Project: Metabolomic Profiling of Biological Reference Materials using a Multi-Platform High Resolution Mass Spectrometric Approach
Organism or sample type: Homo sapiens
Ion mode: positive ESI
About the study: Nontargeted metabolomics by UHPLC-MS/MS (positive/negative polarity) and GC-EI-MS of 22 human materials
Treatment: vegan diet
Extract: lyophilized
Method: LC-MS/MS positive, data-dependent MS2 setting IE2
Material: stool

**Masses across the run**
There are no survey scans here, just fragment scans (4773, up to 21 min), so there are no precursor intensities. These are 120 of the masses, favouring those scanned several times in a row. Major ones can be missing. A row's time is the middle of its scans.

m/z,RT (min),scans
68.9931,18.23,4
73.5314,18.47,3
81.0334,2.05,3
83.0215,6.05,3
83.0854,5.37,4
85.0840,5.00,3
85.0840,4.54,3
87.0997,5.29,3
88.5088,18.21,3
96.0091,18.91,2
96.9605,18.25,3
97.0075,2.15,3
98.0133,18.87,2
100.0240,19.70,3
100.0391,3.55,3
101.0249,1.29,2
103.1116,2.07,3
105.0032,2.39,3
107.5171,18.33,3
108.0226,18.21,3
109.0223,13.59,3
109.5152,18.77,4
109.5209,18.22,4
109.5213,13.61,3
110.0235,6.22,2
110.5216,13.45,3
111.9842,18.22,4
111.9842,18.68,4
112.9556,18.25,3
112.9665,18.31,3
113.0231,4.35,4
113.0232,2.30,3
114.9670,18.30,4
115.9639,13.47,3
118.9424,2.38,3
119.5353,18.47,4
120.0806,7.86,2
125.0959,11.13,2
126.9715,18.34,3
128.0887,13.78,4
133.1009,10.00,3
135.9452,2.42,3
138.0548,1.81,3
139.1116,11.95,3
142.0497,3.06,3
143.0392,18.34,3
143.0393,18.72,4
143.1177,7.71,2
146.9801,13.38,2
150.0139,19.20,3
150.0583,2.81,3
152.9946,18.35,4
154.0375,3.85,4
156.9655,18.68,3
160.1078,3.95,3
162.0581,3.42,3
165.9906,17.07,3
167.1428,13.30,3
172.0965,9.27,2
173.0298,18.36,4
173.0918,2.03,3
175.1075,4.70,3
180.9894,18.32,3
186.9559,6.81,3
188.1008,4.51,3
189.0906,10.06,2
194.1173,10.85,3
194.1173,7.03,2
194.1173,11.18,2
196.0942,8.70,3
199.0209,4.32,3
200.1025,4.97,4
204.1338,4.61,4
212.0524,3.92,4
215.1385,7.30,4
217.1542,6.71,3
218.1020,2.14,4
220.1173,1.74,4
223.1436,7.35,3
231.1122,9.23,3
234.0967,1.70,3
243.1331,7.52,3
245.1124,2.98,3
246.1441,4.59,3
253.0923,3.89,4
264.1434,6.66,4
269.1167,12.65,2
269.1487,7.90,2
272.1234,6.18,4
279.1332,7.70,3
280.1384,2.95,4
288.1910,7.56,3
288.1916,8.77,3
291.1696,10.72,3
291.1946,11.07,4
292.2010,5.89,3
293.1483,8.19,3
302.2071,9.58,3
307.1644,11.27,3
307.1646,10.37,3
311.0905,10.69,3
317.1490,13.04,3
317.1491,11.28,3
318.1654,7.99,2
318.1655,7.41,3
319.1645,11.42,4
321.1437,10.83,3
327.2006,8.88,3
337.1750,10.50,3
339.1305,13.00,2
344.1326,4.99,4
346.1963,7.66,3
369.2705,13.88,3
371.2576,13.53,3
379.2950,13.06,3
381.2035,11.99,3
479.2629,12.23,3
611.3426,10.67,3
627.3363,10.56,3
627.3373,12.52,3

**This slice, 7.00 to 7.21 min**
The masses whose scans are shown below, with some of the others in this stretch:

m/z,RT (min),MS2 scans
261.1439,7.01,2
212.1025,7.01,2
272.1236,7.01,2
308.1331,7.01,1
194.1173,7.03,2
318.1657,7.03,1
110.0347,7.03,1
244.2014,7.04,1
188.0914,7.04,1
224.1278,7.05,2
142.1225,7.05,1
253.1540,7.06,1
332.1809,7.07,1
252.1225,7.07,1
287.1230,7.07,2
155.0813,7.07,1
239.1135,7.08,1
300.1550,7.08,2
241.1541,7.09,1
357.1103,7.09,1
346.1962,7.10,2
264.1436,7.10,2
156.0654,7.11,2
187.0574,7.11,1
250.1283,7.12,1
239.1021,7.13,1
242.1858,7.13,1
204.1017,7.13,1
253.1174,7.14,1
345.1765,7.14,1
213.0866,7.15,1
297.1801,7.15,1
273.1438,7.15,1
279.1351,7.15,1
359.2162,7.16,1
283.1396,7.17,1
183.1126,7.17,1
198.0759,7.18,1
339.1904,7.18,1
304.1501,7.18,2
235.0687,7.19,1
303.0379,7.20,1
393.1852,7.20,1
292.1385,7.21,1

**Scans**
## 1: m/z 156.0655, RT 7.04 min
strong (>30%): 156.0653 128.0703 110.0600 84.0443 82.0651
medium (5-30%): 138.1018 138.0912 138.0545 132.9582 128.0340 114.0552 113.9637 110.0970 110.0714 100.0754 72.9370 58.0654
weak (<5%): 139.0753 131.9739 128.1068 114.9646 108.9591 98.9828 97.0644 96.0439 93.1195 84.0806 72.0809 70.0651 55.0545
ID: Ion formula C7H10NO3+; adduct and structure open. Estimated probability 1.00.
Peak assignments: m/z 55.0545 C4H7+ | m/z 58.0654 C3H8N+ | m/z 70.0651 C4H8N+ | m/z 72.0809 C4H10N+ | m/z 82.0651 C5H8N+ | m/z 84.0443 C4H6NO+ | m/z 84.0806 C5H10N+ | m/z 96.0439 C5H6NO+ | m/z 97.0644 C6H9O+ | m/z 100.0754 C5H10NO+ | m/z 110.0600 C6H8NO+ | m/z 114.0552 C5H8NO2+ | m/z 128.0340 C5H6NO3+ | m/z 128.0703 C6H10NO2+ | m/z 138.0545 C7H8NO2+ | m/z 156.0653 precursor

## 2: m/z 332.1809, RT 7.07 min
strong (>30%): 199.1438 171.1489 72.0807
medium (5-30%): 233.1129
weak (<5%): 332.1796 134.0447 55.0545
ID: Likely formula C14H25N3O6 ([M+H]+, ion C14H26N3O6+). Estimated probability 1.00.
Peak assignments: m/z 72.0807 C4H10N+ | m/z 171.1489 C9H19N2O+ | m/z 199.1438 C10H19N2O2+ | m/z 233.1129 C9H17N2O5+ | m/z 332.1796 precursor
Candidates for C14H25N3O6 [M+H]+, with the chance of each: 0.48 Val-Val-Asp, CC(C)C(N)C(=O)NC(C(=O)NC(CC(=O)O)C(=O)O)C(C)C | 0.52 none of these

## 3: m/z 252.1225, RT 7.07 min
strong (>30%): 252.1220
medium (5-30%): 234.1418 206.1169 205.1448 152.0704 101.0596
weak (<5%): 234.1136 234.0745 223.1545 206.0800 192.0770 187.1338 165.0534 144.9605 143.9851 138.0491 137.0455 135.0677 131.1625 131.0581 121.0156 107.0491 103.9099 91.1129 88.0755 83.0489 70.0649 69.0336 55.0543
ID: Ion formula C13H18NO4+; adduct and structure open. Estimated probability 1.00.
Peak assignments: m/z 55.0543 C4H7+ | m/z 70.0649 C4H8N+ | m/z 83.0489 C5H7O+ | m/z 101.0596 C5H9O2+ | m/z 107.0491 C7H7O+ | m/z 152.0704 C8H10NO2+ | m/z 206.0800 C11H12NO3+ | m/z 206.1169 C12H16NO2+ | m/z 252.1220 precursor

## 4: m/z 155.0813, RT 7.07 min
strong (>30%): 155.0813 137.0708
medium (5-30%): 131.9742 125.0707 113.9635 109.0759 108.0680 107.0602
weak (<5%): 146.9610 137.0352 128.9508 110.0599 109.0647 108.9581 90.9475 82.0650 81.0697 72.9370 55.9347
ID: Likely formula C7H10N2O2 ([M+H]+, ion C7H11N2O2+). Estimated probability 0.72.
Peak assignments: m/z 107.0602 C6H7N2+ | m/z 108.0680 C6H8N2+• | m/z 109.0759 C6H9N2+ | m/z 110.0599 C6H8NO+ | m/z 125.0707 C6H9N2O+ | m/z 137.0708 C7H9N2O+ | m/z 155.0813 precursor

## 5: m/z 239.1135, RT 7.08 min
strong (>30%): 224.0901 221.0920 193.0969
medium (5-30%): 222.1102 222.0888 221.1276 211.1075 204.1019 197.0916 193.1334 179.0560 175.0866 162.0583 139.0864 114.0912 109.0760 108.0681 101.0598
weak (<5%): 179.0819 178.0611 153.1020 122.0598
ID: Ion formula probably C10H15N4O3+.

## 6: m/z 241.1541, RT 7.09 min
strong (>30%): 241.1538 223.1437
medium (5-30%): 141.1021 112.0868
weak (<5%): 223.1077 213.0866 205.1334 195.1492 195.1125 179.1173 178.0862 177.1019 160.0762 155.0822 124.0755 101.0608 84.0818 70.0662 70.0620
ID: Ion formula C12H21N2O3+; adduct and structure open. Estimated probability 0.99.
Peak assignments: m/z 141.1021 C7H13N2O+ | m/z 177.1019 C10H13N2O+ | m/z 195.1125 C10H15N2O2+ | m/z 205.1334 C12H17N2O+ | m/z 223.1437 C12H19N2O2+ | m/z 241.1538 precursor
Candidates for C12H20N2O3 [M+H]+, with the chance of each: 0.16 O=C(O)CCCCN1CCCC2C(=O)NCC21 | 0.84 none of these

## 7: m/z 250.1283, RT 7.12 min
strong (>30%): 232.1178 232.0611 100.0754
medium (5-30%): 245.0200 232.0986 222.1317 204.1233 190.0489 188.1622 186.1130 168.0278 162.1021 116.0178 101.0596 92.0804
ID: Ion formula probably C10H20NO6+. Estimated probability 0.89.
Peak assignments: m/z 100.0754 C5H10NO+ | m/z 101.0596 C5H9O2+ | m/z 186.1130 C9H16NO3+ | m/z 204.1233 C9H18NO4+ | m/z 232.1178 C10H18NO5+

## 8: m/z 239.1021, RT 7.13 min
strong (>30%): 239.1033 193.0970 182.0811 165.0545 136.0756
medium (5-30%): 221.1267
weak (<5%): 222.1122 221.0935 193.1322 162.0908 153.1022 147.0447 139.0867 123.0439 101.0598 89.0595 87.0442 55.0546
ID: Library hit: Gly-Tyr; C11H14N2O4; [M+H]+; OC(=O)C(Cc1ccc(O)cc1)N=C(O)CN.
Peak assignments: m/z 123.0439 C7H7O2+ | m/z 136.0756 C8H10NO+ tyrosine immonium | m/z 147.0447 C9H7O2+ | m/z 165.0545 C9H9O3+ from *C(Cc1ccc(O)cc1)C(=O)O | m/z 182.0811 C9H12NO3+ | m/z 193.0970 C10H13N2O2+ | m/z 239.1033 precursor

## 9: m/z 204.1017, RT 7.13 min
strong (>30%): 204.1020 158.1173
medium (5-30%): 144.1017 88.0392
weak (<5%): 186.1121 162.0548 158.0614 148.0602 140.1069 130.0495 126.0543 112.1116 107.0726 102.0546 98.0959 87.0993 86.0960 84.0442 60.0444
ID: Ion formula probably C12H14NO2+. This ion alone may not settle the call.

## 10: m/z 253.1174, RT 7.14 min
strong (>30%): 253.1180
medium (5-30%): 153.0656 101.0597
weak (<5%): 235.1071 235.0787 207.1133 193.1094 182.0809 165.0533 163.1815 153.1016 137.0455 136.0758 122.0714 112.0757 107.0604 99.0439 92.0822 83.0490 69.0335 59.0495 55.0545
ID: Likely formula C12H16N2O4 ([M+H]+, ion C12H17N2O4+). Estimated probability 0.84.
Peak assignments: m/z 55.0545 C4H7+ | m/z 83.0490 C5H7O+ | m/z 99.0439 C5H7O2+ | m/z 101.0597 C5H9O2+ | m/z 136.0758 C8H10NO+ | m/z 153.0656 C7H9N2O2+ | m/z 153.1016 C8H13N2O+ | m/z 182.0809 C9H12NO3+ | m/z 207.1133 C11H15N2O2+ | m/z 253.1180 precursor

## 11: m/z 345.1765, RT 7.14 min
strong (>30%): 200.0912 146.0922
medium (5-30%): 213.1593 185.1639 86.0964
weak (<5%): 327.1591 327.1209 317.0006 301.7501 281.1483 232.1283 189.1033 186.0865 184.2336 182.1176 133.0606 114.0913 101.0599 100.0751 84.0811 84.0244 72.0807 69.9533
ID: Ion formula probably C14H25N4O6+. This ion alone may not settle the call. Estimated probability 0.90.
Peak assignments: m/z 86.0964 C5H12N+ | m/z 146.0922 C5H12N3O2+ | m/z 185.1639 C10H21N2O+ | m/z 200.0912 C9H14NO4+ | m/z 213.1593 C11H21N2O2+

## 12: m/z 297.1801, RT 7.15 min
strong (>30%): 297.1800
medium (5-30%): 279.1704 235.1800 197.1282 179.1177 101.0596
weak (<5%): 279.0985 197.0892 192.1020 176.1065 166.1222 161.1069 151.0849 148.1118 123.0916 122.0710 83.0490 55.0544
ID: Ion formula probably C15H25N2O4+. Estimated probability 0.81.
Peak assignments: m/z 55.0544 C4H7+ | m/z 83.0490 C5H7O+ | m/z 101.0596 C5H9O2+ | m/z 123.0916 C7H11N2+ | m/z 148.1118 C10H14N+ | m/z 161.1069 C10H13N2+ | m/z 166.1222 C10H16NO+ | m/z 176.1065 C11H14NO+ | m/z 179.1177 C10H15N2O+ | m/z 192.1020 C11H14NO2+ | m/z 197.1282 C10H17N2O2+ | m/z 235.1800 C14H23N2O+ | m/z 279.1704 C15H23N2O3+ | m/z 297.1800 precursor

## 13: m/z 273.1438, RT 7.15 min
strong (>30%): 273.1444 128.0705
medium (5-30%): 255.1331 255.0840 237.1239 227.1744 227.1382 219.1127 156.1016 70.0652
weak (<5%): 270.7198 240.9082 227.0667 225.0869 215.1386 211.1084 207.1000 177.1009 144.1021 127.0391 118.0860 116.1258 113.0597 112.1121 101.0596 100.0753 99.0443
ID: Ion formula C12H21N2O5+; adduct and structure open. Estimated probability 0.99.
Peak assignments: m/z 70.0652 C4H8N+ | m/z 99.0443 C5H7O2+ | m/z 100.0753 C5H10NO+ | m/z 101.0596 C5H9O2+ | m/z 112.1121 C7H14N+ | m/z 113.0597 C6H9O2+ | m/z 118.0860 C5H12NO2+ | m/z 127.0391 C6H7O3+ | m/z 128.0705 C6H10NO2+ | m/z 144.1021 C7H14NO2+ | m/z 156.1016 C8H14NO2+ | m/z 211.1084 C10H15N2O3+ | m/z 215.1386 C10H19N2O3+ | m/z 219.1127 C12H15N2O2+ | m/z 225.0869 C10H13N2O4+ | m/z 227.1382 C11H19N2O3+ | m/z 237.1239 C12H17N2O3+ | m/z 255.1331 C12H19N2O4+ | m/z 273.1444 precursor

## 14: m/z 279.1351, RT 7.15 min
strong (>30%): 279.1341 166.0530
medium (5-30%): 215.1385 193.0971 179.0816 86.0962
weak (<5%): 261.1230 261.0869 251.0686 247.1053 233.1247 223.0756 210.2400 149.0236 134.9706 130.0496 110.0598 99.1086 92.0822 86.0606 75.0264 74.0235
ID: By mass alone: 130.0496 C5H8NO3+, 110.0598 C6H8NO+, 86.0962 C5H12N+, 74.0235 C2H4NO2+. No formula scored well. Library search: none.

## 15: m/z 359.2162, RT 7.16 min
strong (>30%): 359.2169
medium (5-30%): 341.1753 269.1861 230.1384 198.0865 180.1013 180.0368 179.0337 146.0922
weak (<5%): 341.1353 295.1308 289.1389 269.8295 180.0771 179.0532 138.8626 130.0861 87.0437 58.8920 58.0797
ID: Ion formula probably C17H31N2O6+. A better scan would help confirm this. Estimated probability 0.52.
Peak assignments: m/z 87.0437 C4H7O2+ | m/z 130.0861 C6H12NO2+ | m/z 179.0337 C9H7O4+ | m/z 180.0771 C10H12O3+• | m/z 180.1013 C10H14NO2+ | m/z 230.1384 C11H20NO4+ | m/z 269.1861 C14H25N2O3+ | m/z 289.1389 C12H21N2O6+ | m/z 359.2169 precursor

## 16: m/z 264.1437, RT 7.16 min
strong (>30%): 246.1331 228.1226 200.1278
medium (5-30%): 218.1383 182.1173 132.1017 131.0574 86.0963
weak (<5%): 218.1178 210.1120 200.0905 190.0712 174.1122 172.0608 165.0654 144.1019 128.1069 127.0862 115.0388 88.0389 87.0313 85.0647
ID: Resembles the [M+H]+ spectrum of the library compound (CC(C)CC(NC(C=O)C(O)C(O)C(O)CO)C(=O)O, m/z 294.1547); the precursor differs by -CH2O. Formula C11H21NO6, [M+H]+. The formula is firmer than the structure.
Peak assignments: m/z 86.0963 C5H12N+ | m/z 88.0389 C3H6NO2+ | m/z 128.1069 C7H14NO+ | m/z 132.1017 C6H14NO2+ | m/z 144.1019 C7H14NO2+ | m/z 174.1122 C8H16NO3+ | m/z 182.1173 C10H16NO2+ | m/z 190.0712 C7H12NO5+ | m/z 200.1278 C10H18NO3+ | m/z 210.1120 C11H16NO3+ | m/z 218.1383 C10H20NO4+ | m/z 228.1226 C11H18NO4+ | m/z 246.1331 C11H20NO5+

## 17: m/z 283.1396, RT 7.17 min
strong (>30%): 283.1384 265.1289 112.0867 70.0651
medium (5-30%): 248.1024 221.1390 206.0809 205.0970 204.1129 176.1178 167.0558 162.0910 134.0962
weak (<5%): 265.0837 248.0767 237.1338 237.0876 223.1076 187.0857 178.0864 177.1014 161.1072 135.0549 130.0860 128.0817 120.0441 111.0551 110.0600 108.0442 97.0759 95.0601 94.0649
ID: Likely formula C12H18N4O4 ([M+H]+, ion C12H19N4O4+). Estimated probability 0.93.
Peak assignments: m/z 70.0651 C4H8N+ | m/z 112.0867 C5H10N3+ | m/z 134.0962 C9H12N+ | m/z 161.1072 C10H13N2+ | m/z 162.0910 C10H12NO+ | m/z 167.0558 C6H7N4O2+ | m/z 176.1178 C10H14N3+ | m/z 204.1129 C11H14N3O+ | m/z 205.0970 C11H13N2O2+ | m/z 206.0809 C11H12NO3+ | m/z 221.1390 C11H17N4O+ | m/z 248.1024 C12H14N3O3+ | m/z 265.1289 C12H17N4O3+ | m/z 283.1384 precursor
Candidates for C12H18N4O4 [M+H]+, with the chance of each: 0.13 N=C(N)NCCCC(C(=O)O)n1c(C=O)ccc1CO (in silico) | 0.09 NC(N)=NCCCC(N=Cc1ccc(CO)o1)C(=O)O | 0.78 none of these

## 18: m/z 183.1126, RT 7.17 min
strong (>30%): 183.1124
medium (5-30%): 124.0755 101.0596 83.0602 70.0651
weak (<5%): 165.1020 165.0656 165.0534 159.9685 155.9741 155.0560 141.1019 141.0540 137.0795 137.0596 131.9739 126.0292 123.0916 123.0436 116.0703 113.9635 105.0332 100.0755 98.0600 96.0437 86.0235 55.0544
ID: Ion formula probably C9H15N2O2+. Estimated probability 0.69.
Peak assignments: m/z 55.0544 C4H7+ | m/z 70.0651 C4H8N+ | m/z 83.0602 C4H7N2+ | m/z 100.0755 C5H10NO+ | m/z 101.0596 C5H9O2+ | m/z 116.0703 C5H10NO2+ | m/z 123.0436 C7H7O2+ | m/z 123.0916 C7H11N2+ | m/z 124.0755 C7H10NO+ | m/z 141.1019 C7H13N2O+ | m/z 183.1124 precursor

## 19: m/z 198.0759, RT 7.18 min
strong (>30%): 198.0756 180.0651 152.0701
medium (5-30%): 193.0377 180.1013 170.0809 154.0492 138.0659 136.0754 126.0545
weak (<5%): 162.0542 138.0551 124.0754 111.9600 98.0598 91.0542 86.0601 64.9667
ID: Likely formula C9H11NO4 ([M+H]+, ion C9H12NO4+). Estimated probability 0.91.
Peak assignments: m/z 86.0601 C4H8NO+ | m/z 91.0542 C7H7+ | m/z 124.0754 C7H10NO+ | m/z 126.0545 C6H8NO2+ | m/z 136.0754 C8H10NO+ | m/z 152.0701 C8H10NO2+ | m/z 154.0492 C7H8NO3+ | m/z 162.0542 C9H8NO2+ | m/z 170.0809 C8H12NO3+ | m/z 180.0651 C9H10NO3+ | m/z 198.0756 precursor
Candidates for C9H11NO4 [M+H]+, with the chance of each: 0.16 O=C(O)c1ccc(O)c(NCCO)c1 (in silico) | 0.84 none of these

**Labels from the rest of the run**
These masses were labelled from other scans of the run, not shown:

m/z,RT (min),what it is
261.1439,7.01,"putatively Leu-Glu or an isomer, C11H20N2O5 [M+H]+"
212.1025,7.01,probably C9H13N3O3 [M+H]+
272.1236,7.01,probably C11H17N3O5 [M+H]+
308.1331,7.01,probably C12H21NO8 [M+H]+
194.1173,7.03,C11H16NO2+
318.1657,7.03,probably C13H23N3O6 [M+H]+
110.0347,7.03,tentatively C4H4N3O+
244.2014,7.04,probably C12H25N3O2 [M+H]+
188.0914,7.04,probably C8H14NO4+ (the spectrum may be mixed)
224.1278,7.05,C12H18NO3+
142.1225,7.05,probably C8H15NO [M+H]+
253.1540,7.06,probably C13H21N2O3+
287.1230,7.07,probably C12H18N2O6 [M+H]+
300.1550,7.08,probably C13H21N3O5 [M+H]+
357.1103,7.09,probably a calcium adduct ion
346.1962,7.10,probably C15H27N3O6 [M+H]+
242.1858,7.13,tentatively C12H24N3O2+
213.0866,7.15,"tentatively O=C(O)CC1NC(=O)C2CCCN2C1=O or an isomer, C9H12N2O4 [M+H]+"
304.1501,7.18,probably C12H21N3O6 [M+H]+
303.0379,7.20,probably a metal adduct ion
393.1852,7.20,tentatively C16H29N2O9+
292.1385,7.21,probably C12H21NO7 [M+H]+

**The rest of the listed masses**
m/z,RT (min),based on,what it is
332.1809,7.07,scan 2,probably C14H25N3O6 [M+H]+
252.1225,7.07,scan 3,C13H18NO4+
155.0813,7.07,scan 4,probably C7H10N2O2 [M+H]+
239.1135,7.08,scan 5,tentatively C10H15N4O3+
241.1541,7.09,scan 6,C12H21N2O3+
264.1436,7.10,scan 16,probably C11H21NO6 [M+H]+
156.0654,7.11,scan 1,C7H10NO3+
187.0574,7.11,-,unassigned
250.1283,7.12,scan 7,tentatively C10H20NO6+
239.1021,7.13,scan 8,"putatively Gly-Tyr, C11H14N2O4 [M+H]+"
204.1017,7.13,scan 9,tentatively C12H14NO2+
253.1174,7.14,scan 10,probably C12H16N2O4 [M+H]+
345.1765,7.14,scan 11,tentatively C14H25N4O6+
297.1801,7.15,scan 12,tentatively C15H25N2O4+
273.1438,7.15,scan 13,C12H21N2O5+
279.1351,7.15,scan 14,unassigned
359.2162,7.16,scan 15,tentatively C17H31N2O6+
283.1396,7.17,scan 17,probably C12H18N4O4 [M+H]+
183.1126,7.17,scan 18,tentatively C9H15N2O2+
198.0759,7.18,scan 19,probably C9H11NO4 [M+H]+
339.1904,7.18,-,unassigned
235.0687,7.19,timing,probably [M+Na]+ of the molecule that gives 213.0866 (tentatively O=C(O)CC1NC(=O)C2CCCN2C1=O or an isomer)

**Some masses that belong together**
- At 7.15 min, 2 masses probably come from one molecule, tentatively O=C(O)CC1NC(=O)C2CCCN2C1=O or an isomer (C9H12N2O4): 213.0866 [M+H]+ and 235.0687 [M+Na]+.